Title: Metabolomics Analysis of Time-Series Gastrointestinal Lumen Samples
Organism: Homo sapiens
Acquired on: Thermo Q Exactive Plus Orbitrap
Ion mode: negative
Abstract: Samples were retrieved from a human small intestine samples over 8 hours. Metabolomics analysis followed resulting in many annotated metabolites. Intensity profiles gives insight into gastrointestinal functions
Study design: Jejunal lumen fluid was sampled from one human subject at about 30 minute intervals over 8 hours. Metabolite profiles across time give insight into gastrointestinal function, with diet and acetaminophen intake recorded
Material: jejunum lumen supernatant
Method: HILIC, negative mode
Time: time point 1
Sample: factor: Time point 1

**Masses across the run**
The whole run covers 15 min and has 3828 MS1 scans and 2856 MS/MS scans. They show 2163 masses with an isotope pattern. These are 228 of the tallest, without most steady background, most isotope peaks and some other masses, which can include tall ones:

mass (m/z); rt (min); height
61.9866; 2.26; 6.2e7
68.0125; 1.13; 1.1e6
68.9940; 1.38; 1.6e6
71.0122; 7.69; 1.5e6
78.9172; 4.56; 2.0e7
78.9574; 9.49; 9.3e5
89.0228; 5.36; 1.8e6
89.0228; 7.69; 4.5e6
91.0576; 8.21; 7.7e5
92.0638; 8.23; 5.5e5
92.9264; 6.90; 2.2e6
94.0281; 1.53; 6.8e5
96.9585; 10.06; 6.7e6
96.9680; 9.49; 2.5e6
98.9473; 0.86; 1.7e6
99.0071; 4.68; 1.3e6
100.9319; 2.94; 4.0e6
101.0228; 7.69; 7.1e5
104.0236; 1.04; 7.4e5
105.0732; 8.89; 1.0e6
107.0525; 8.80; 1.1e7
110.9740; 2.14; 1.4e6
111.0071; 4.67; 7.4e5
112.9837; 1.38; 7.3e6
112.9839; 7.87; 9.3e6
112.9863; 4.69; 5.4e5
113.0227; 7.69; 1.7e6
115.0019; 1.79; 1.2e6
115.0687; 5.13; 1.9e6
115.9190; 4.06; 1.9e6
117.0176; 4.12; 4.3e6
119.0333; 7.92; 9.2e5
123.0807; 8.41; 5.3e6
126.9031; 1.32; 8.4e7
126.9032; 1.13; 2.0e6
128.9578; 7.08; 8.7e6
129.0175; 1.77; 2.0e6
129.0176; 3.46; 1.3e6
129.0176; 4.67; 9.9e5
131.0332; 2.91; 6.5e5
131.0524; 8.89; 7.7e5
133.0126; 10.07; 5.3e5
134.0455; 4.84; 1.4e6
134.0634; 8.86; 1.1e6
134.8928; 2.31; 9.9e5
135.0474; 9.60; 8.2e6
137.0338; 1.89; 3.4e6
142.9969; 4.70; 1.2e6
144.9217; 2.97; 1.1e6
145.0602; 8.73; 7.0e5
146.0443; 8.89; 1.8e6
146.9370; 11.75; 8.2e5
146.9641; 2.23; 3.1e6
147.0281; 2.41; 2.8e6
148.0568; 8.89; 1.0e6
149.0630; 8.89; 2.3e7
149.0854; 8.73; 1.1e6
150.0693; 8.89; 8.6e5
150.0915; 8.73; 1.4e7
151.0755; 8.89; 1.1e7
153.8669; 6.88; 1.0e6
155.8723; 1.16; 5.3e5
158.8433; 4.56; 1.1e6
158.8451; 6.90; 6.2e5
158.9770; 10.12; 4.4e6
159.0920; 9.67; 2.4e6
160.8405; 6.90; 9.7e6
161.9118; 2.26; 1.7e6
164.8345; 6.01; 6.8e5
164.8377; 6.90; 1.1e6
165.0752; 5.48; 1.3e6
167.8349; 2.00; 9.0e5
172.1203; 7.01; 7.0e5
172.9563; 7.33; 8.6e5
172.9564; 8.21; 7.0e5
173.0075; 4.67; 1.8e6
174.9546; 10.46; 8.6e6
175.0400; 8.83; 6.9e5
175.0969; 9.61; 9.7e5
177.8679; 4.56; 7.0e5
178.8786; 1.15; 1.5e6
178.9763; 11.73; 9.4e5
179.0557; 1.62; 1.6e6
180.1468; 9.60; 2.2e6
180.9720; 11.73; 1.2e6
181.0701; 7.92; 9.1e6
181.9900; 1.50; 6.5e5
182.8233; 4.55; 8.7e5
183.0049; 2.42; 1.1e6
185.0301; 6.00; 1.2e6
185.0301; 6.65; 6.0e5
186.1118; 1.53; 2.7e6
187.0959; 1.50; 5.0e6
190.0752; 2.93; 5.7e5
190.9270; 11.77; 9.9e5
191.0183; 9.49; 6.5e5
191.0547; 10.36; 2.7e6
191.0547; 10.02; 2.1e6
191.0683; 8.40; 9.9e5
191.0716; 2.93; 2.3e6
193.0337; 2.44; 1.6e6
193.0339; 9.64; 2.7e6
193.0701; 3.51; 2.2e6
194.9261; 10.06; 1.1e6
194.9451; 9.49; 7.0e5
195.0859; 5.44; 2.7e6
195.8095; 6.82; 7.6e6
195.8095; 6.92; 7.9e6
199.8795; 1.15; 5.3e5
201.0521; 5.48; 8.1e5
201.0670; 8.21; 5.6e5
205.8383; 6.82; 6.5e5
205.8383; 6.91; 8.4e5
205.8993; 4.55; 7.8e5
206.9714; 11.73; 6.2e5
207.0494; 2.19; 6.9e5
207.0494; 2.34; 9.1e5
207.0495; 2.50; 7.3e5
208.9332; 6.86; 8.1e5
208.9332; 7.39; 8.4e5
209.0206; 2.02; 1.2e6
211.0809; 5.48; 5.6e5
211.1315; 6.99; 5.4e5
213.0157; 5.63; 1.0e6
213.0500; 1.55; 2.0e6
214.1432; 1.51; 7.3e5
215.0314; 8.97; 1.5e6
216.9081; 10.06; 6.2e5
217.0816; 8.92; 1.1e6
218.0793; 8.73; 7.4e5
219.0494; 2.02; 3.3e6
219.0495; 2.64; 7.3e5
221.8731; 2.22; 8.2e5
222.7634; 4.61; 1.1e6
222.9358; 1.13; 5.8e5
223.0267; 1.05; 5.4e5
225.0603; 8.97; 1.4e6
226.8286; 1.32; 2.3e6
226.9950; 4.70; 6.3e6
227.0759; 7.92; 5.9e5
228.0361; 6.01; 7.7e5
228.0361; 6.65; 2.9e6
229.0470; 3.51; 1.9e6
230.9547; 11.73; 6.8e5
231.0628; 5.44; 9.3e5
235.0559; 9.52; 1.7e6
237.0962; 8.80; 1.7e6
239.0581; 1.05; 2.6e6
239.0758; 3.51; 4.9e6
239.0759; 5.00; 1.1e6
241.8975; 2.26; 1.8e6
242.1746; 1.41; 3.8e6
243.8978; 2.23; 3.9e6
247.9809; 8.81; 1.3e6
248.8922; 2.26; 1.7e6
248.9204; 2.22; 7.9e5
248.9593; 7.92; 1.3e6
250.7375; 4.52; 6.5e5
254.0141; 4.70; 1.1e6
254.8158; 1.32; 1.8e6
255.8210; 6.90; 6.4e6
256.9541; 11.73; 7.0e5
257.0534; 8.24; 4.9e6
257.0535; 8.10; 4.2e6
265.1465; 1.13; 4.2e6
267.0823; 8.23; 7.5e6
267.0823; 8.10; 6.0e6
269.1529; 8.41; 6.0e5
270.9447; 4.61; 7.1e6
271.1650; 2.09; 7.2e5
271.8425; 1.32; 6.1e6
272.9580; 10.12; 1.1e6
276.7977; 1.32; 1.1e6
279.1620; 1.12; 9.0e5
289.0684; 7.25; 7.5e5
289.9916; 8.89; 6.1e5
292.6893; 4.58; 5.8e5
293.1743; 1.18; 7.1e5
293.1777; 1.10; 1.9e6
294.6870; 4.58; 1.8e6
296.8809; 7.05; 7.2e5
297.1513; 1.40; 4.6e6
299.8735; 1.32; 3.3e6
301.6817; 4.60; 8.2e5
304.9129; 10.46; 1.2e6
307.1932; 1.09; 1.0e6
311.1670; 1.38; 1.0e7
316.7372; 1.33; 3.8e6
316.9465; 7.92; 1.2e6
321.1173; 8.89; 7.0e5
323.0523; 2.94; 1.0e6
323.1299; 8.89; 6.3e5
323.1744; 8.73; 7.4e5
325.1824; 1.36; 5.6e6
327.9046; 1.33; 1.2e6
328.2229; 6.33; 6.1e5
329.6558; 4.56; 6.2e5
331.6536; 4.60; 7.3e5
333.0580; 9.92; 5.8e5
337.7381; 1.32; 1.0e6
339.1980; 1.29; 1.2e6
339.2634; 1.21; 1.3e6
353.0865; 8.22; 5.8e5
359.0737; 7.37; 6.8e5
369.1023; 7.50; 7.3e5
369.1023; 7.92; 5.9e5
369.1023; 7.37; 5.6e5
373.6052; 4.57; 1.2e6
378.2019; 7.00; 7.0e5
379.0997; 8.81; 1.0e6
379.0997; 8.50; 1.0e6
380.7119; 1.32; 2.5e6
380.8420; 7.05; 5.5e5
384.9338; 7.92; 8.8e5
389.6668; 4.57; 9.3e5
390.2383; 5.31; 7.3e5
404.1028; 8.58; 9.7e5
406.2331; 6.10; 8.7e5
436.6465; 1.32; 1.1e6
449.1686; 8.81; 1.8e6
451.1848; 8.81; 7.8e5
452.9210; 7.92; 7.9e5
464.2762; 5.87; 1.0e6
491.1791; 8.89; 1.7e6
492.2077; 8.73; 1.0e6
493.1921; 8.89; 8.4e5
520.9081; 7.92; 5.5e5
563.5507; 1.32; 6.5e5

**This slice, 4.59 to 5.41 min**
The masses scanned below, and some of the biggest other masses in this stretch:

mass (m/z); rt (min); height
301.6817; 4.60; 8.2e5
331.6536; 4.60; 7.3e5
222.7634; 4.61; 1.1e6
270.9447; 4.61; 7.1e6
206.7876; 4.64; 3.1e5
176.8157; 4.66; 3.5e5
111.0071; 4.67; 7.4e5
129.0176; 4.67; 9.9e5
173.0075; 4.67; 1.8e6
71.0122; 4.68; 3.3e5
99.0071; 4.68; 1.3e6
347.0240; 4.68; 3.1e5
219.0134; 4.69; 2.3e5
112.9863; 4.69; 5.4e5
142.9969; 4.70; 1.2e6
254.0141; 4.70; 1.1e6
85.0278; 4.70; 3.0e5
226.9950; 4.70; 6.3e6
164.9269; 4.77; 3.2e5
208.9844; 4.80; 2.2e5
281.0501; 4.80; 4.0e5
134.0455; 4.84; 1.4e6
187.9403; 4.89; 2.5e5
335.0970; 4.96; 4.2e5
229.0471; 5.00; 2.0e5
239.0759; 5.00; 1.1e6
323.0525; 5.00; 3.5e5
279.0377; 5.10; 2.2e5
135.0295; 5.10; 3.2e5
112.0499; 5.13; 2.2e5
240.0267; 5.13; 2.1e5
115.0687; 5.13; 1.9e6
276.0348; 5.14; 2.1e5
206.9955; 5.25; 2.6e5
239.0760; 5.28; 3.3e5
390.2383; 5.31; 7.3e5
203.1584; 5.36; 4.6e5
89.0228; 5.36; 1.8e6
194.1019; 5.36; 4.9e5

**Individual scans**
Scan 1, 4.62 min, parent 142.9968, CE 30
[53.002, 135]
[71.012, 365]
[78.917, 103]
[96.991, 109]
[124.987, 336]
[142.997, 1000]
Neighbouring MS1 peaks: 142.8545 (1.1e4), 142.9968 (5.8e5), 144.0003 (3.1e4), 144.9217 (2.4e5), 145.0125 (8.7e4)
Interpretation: Composition C5H3O5-; not identified further. Confidence 0.91.
Peaks:
- 142.997 precursor
- 96.991 C4HO3-
- 71.012 C3H3O2-
- 53.002 C3HO-

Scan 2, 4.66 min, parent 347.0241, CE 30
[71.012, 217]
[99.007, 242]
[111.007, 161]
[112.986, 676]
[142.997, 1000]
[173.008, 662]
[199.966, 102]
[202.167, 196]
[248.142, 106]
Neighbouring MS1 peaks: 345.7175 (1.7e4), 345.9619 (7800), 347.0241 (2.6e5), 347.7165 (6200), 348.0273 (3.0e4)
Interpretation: Composition C12H11O12-; not identified further. Confidence 0.99.
Peaks:
- 173.008 C6H5O6-
- 142.997 C5H3O5-
- 112.986 C4HO4-
- 111.007 C5H3O3-
- 99.007 C4H3O3-
- 71.012 C3H3O2-

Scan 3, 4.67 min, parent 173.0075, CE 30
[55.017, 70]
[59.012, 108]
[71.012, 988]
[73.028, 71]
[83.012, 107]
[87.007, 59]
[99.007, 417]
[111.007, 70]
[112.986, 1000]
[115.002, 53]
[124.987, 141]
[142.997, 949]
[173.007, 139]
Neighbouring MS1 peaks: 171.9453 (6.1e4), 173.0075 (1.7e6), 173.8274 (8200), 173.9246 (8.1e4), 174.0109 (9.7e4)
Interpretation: [M-H]- of Dehydroascorbic acid (C6H6O6); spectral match. C(O)(CO)C1OC(=O)C(=O)C1=O. Compound class: Organoheterocyclic compounds / Lactones.
Peaks:
- 173.007 precursor
- 142.997 C5H3O5-
- 115.002 C4H3O4-
- 112.986 C4HO4- (*C1OC(=O)C(=O)C1=O)
- 111.007 C5H3O3-
- 99.007 C4H3O3-
- 87.007 C3H3O3-
- 83.012 C4H3O2-
- 73.028 C3H5O2-
- 71.012 C3H3O2-
- 55.017 C3H3O-

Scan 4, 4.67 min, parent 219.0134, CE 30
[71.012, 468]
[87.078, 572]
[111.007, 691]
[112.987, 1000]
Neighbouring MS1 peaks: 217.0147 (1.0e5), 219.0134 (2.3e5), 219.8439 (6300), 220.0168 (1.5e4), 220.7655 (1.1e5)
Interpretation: Comes out with scan 3, and the two masses fit one molecule, C6H6O6, as [M-H]- there and [M+HCOO]- here. That would make the ion C7H7O8-.
Peaks:
- 112.987 C4HO4-
- 111.007 C5H3O3-
- 71.012 C3H3O2-

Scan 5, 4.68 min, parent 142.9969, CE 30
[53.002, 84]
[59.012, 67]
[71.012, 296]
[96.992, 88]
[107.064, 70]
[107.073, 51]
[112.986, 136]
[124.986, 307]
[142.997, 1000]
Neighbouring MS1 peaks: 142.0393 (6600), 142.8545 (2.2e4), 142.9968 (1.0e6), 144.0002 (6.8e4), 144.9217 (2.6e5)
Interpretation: Comes out with scan 3, whose fragments include this mass, so it may be a piece formed before the scan. Going by this scan only: Composition C5H3O5-; not identified further. Confidence 1.00.
Peaks:
- 142.997 precursor
- 112.986 C4HO4-
- 96.992 C4HO3-
- 71.012 C3H3O2-
- 59.012 C2H3O2-
- 53.002 C3HO-

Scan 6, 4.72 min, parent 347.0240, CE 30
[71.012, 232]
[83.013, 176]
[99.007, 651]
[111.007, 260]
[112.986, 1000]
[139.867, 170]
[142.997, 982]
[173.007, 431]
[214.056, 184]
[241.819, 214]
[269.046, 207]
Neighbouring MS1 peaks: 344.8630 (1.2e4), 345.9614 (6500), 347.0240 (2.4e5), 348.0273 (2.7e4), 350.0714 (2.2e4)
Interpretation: Composition C12H11O12-; not identified further. Confidence 0.99.
Peaks:
- 173.007 C6H5O6-
- 142.997 C5H3O5-
- 112.986 C4HO4-
- 111.007 C5H3O3-
- 99.007 C4H3O3-
- 83.013 C4H3O2-
- 71.012 C3H3O2-

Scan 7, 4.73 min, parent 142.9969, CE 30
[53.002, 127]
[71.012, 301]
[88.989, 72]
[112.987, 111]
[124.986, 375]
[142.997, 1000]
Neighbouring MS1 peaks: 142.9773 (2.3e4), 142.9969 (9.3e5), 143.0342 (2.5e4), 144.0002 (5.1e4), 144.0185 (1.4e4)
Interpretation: Comes out with scan 3, which has this ion among its fragments, so it may be a piece broken off in the ion source. Without that clue: Composition C5H3O5-; not identified further. Confidence 0.91.
Peaks:
- 142.997 precursor
- 112.987 C4HO4-
- 71.012 C3H3O2-
- 53.002 C3HO-

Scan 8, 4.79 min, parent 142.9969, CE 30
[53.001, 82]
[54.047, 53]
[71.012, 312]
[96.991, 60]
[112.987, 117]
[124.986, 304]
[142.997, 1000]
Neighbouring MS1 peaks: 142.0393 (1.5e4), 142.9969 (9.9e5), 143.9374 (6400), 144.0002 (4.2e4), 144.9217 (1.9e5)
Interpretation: Appears at about the same time as scan 3, which has this ion among its fragments, so it may be a piece broken off in the ion source. Going by this scan only: Composition C5H3O5-; not identified further. Confidence 1.00.
Peaks:
- 142.997 precursor
- 112.987 C4HO4-
- 96.991 C4HO3-
- 71.012 C3H3O2-

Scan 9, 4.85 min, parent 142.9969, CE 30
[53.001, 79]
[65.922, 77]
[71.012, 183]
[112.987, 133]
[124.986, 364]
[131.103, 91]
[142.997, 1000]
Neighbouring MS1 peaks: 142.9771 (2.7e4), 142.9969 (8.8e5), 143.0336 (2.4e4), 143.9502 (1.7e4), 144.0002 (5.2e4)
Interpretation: Elutes with scan 3, whose fragments include this mass, so it may be a piece formed before the scan. From this scan alone: Composition C5H3O5-; not identified further. Confidence 0.91.
Peaks:
- 142.997 precursor
- 112.987 C4HO4-
- 71.012 C3H3O2-

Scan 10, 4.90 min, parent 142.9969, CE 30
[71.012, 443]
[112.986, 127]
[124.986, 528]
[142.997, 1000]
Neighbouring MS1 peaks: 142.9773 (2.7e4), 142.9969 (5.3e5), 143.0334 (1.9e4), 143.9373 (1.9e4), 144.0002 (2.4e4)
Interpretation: This mass peaks at the same time as that of scan 3, whose fragments include this mass, so it may be a piece broken off in the ion source. Going by this scan only: Composition C5H3O5-; not identified further. Confidence 1.00.
Peaks:
- 142.997 precursor
- 112.986 C4HO4-
- 71.012 C3H3O2-

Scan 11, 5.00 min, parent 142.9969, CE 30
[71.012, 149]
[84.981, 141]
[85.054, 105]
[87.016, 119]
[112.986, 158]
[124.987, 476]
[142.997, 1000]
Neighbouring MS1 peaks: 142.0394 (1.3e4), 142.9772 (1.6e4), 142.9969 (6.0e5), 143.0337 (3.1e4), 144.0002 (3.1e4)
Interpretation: This mass peaks at the same time as that of scan 3, which has this ion among its fragments, so it may be a piece broken off in the ion source. From this scan alone: Composition C5H3O5-; not identified further. Confidence 0.91.
Peaks:
- 142.997 precursor
- 112.986 C4HO4-
- 71.012 C3H3O2-

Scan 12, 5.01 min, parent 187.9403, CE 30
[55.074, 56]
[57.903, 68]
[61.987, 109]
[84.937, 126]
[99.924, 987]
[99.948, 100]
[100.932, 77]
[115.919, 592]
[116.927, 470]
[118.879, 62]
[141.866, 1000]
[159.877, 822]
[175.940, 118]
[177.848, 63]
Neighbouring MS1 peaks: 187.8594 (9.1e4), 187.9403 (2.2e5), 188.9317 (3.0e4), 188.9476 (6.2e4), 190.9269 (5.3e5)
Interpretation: Reads as inorganic or metal-containing ion. Confidence 0.80.

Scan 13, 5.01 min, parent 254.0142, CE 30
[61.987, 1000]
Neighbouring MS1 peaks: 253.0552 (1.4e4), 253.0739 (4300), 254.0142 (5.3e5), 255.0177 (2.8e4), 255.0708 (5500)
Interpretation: Reads as inorganic or metal-containing ion. Confidence 0.65.

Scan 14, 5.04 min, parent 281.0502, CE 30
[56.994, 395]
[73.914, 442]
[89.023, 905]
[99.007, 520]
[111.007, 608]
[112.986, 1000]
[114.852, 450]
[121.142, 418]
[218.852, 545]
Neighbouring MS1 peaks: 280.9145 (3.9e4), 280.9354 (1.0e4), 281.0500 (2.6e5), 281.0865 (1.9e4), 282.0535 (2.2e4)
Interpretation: Tentative composition C9H13O10-. Confidence 0.57.
Chance of each structure for C9H14O10 [M-H]-:
- O=C(O)C(OC1C(O)OC(CO)C(O)C1O)C(=O)O: 16%
- O=C(O)C(C(=O)O)C(=O)C(O)C(O)C(O)C(O)CO: 6%
- none of these: 78%
Peaks:
- 112.986 C4HO4-
- 111.007 C5H3O3-
- 99.007 C4H3O3-
- 89.023 C3H5O3-

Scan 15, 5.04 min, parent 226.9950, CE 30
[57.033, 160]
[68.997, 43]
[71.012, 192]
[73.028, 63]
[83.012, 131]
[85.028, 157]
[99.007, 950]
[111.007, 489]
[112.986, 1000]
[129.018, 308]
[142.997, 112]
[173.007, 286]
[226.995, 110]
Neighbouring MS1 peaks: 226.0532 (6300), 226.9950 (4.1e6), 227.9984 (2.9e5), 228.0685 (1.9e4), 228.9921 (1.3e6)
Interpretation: Likely formula C6H9ClO7 ([M-H]-, ion C6H8ClO7-). Confidence 0.81.
Chance of each structure:
- O=C1OC(C(O)CO)C2(O)OC12O as [M+Cl]-: 8%
- 5-[(1S)-1,2-dihydroxyethyl]-4-hydroperoxyoxolane-2,3-dione, O=C1OC(C(O)CO)C(OO)C1=O as [M+Cl]-: 7%
- 5-[(1S)-1,2-dihydroxyethyl]-3,3-dihydroxyoxolane-2,4-dione, O=C1OC(C(O)CO)C(=O)C1(O)O as [M+Cl]-: 6%
- O=C(O)C(O)C(O)C(Cl)C(O)C(=O)O as [M-H]- (in silico): 4%
- none of these: 75%
Peaks:
- 226.995 precursor
- 173.007 C6H5O6-
- 142.997 C5H3O5-
- 129.018 C5H5O4-
- 112.986 C4HO4-
- 111.007 C5H3O3-
- 99.007 C4H3O3-
- 85.028 C4H5O2-
- 83.012 C4H3O2-
- 73.028 C3H5O2-
- 71.012 C3H3O2-
- 68.997 C3HO2-
- 57.033 C3H5O-

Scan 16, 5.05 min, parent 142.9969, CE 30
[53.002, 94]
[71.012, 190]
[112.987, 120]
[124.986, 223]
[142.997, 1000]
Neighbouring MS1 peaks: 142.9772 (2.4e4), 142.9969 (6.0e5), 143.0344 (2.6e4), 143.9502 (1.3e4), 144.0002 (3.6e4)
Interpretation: This mass peaks at the same time as that of scan 3, whose fragments include this mass, so it may be a piece broken off in the ion source. Going by this scan only: Composition C5H3O5-; not identified further. Confidence 0.91.
Peaks:
- 142.997 precursor
- 112.987 C4HO4-
- 71.012 C3H3O2-

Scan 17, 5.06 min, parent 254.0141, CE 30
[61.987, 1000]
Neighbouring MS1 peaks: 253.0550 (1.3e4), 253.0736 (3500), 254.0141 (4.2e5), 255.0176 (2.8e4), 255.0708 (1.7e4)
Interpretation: Reads as inorganic or metal-containing ion. Confidence 0.65.

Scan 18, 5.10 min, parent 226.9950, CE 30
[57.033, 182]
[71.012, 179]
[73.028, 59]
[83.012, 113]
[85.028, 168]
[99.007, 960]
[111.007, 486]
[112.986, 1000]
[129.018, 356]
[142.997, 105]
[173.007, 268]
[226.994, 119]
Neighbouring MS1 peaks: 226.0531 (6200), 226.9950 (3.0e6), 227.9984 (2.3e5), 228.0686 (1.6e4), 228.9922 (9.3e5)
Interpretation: Likely formula C6H9ClO7 ([M-H]-, ion C6H8ClO7-). Confidence 0.81.
Chance of each structure:
- O=C1OC(C(O)CO)C2(O)OC12O as [M+Cl]-: 8%
- 5-[(1S)-1,2-dihydroxyethyl]-4-hydroperoxyoxolane-2,3-dione, O=C1OC(C(O)CO)C(OO)C1=O as [M+Cl]-: 7%
- 5-[(1S)-1,2-dihydroxyethyl]-3,3-dihydroxyoxolane-2,4-dione, O=C1OC(C(O)CO)C(=O)C1(O)O as [M+Cl]-: 6%
- O=C(O)C(O)C(O)C(Cl)C(O)C(=O)O as [M-H]- (in silico): 4%
- none of these: 75%
Peaks:
- 226.994 precursor
- 173.007 C6H5O6-
- 142.997 C5H3O5-
- 129.018 C5H5O4-
- 112.986 C4HO4-
- 111.007 C5H3O3-
- 99.007 C4H3O3-
- 85.028 C4H5O2-
- 83.012 C4H3O2-
- 73.028 C3H5O2-
- 71.012 C3H3O2-
- 57.033 C3H5O-

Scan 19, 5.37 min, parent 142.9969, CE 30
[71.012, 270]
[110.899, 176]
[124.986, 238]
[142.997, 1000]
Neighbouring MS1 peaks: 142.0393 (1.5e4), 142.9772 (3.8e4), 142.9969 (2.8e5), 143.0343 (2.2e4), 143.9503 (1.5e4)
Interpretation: This mass peaks at the same time as that of scan 3, whose fragments include this mass, so it may be a piece broken off in the ion source. From this scan alone: Composition C5H3O5-; not identified further. Confidence 0.91.
Peaks:
- 142.997 precursor
- 71.012 C3H3O2-

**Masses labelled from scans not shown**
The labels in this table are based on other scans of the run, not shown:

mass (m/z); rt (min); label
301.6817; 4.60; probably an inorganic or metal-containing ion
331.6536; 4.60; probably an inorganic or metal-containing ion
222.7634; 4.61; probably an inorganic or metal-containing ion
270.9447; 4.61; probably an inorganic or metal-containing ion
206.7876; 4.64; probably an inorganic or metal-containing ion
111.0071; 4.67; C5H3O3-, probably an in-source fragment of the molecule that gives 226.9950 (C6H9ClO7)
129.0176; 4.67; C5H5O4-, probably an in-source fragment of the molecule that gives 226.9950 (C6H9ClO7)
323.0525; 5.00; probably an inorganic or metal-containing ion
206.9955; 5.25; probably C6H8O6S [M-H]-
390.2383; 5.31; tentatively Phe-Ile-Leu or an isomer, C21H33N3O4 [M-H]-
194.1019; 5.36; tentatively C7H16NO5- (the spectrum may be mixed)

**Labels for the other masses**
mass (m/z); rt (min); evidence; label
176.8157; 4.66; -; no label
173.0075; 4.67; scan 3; putatively Dehydroascorbic acid, C6H6O6 [M-H]-
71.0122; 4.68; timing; probably an in-source fragment of the molecule that gives 173.0075 (putatively Dehydroascorbic acid)
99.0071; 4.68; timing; probably an in-source fragment of the molecule that gives 173.0075 (putatively Dehydroascorbic acid)
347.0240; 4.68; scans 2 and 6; C12H11O12-
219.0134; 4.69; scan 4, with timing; probably [M+HCOO]- of the molecule that gives 173.0075 (putatively Dehydroascorbic acid)
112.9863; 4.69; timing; probably an in-source fragment of the molecule that gives 173.0075 (putatively Dehydroascorbic acid)
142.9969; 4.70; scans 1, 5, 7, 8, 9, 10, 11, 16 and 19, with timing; C5H3O5-, probably an in-source fragment of the molecule that gives 173.0075 (putatively Dehydroascorbic acid)
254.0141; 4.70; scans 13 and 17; probably an inorganic or metal-containing ion
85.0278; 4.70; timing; probably an in-source fragment of the molecule that gives 226.9950 (C6H9ClO7)
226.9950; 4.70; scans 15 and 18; probably C6H9ClO7 [M-H]-
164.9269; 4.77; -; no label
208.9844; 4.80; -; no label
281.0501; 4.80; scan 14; tentatively C9H13O10-
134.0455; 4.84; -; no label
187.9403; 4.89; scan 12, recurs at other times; probably an inorganic or metal-containing ion (perhaps background, or a peak's tail)
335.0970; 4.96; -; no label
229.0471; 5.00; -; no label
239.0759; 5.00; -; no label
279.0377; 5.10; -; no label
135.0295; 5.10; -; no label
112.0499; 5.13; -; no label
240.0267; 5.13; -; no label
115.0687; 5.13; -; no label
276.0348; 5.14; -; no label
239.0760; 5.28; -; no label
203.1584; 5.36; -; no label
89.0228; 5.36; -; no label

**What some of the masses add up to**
- At 4.67 min, 6 masses probably come from one molecule, putatively Dehydroascorbic acid (C6H6O6): 173.0075 [M-H]-, 219.0134 [M+HCOO]-, 71.0122 fragment, 99.0071 fragment, 112.9863 fragment and 142.9969 fragment.
- At 4.70 min, 4 masses probably come from one molecule, C6H9ClO7: 226.9950 [M-H]-, 85.0278 fragment, 111.0071 fragment and 129.0176 fragment.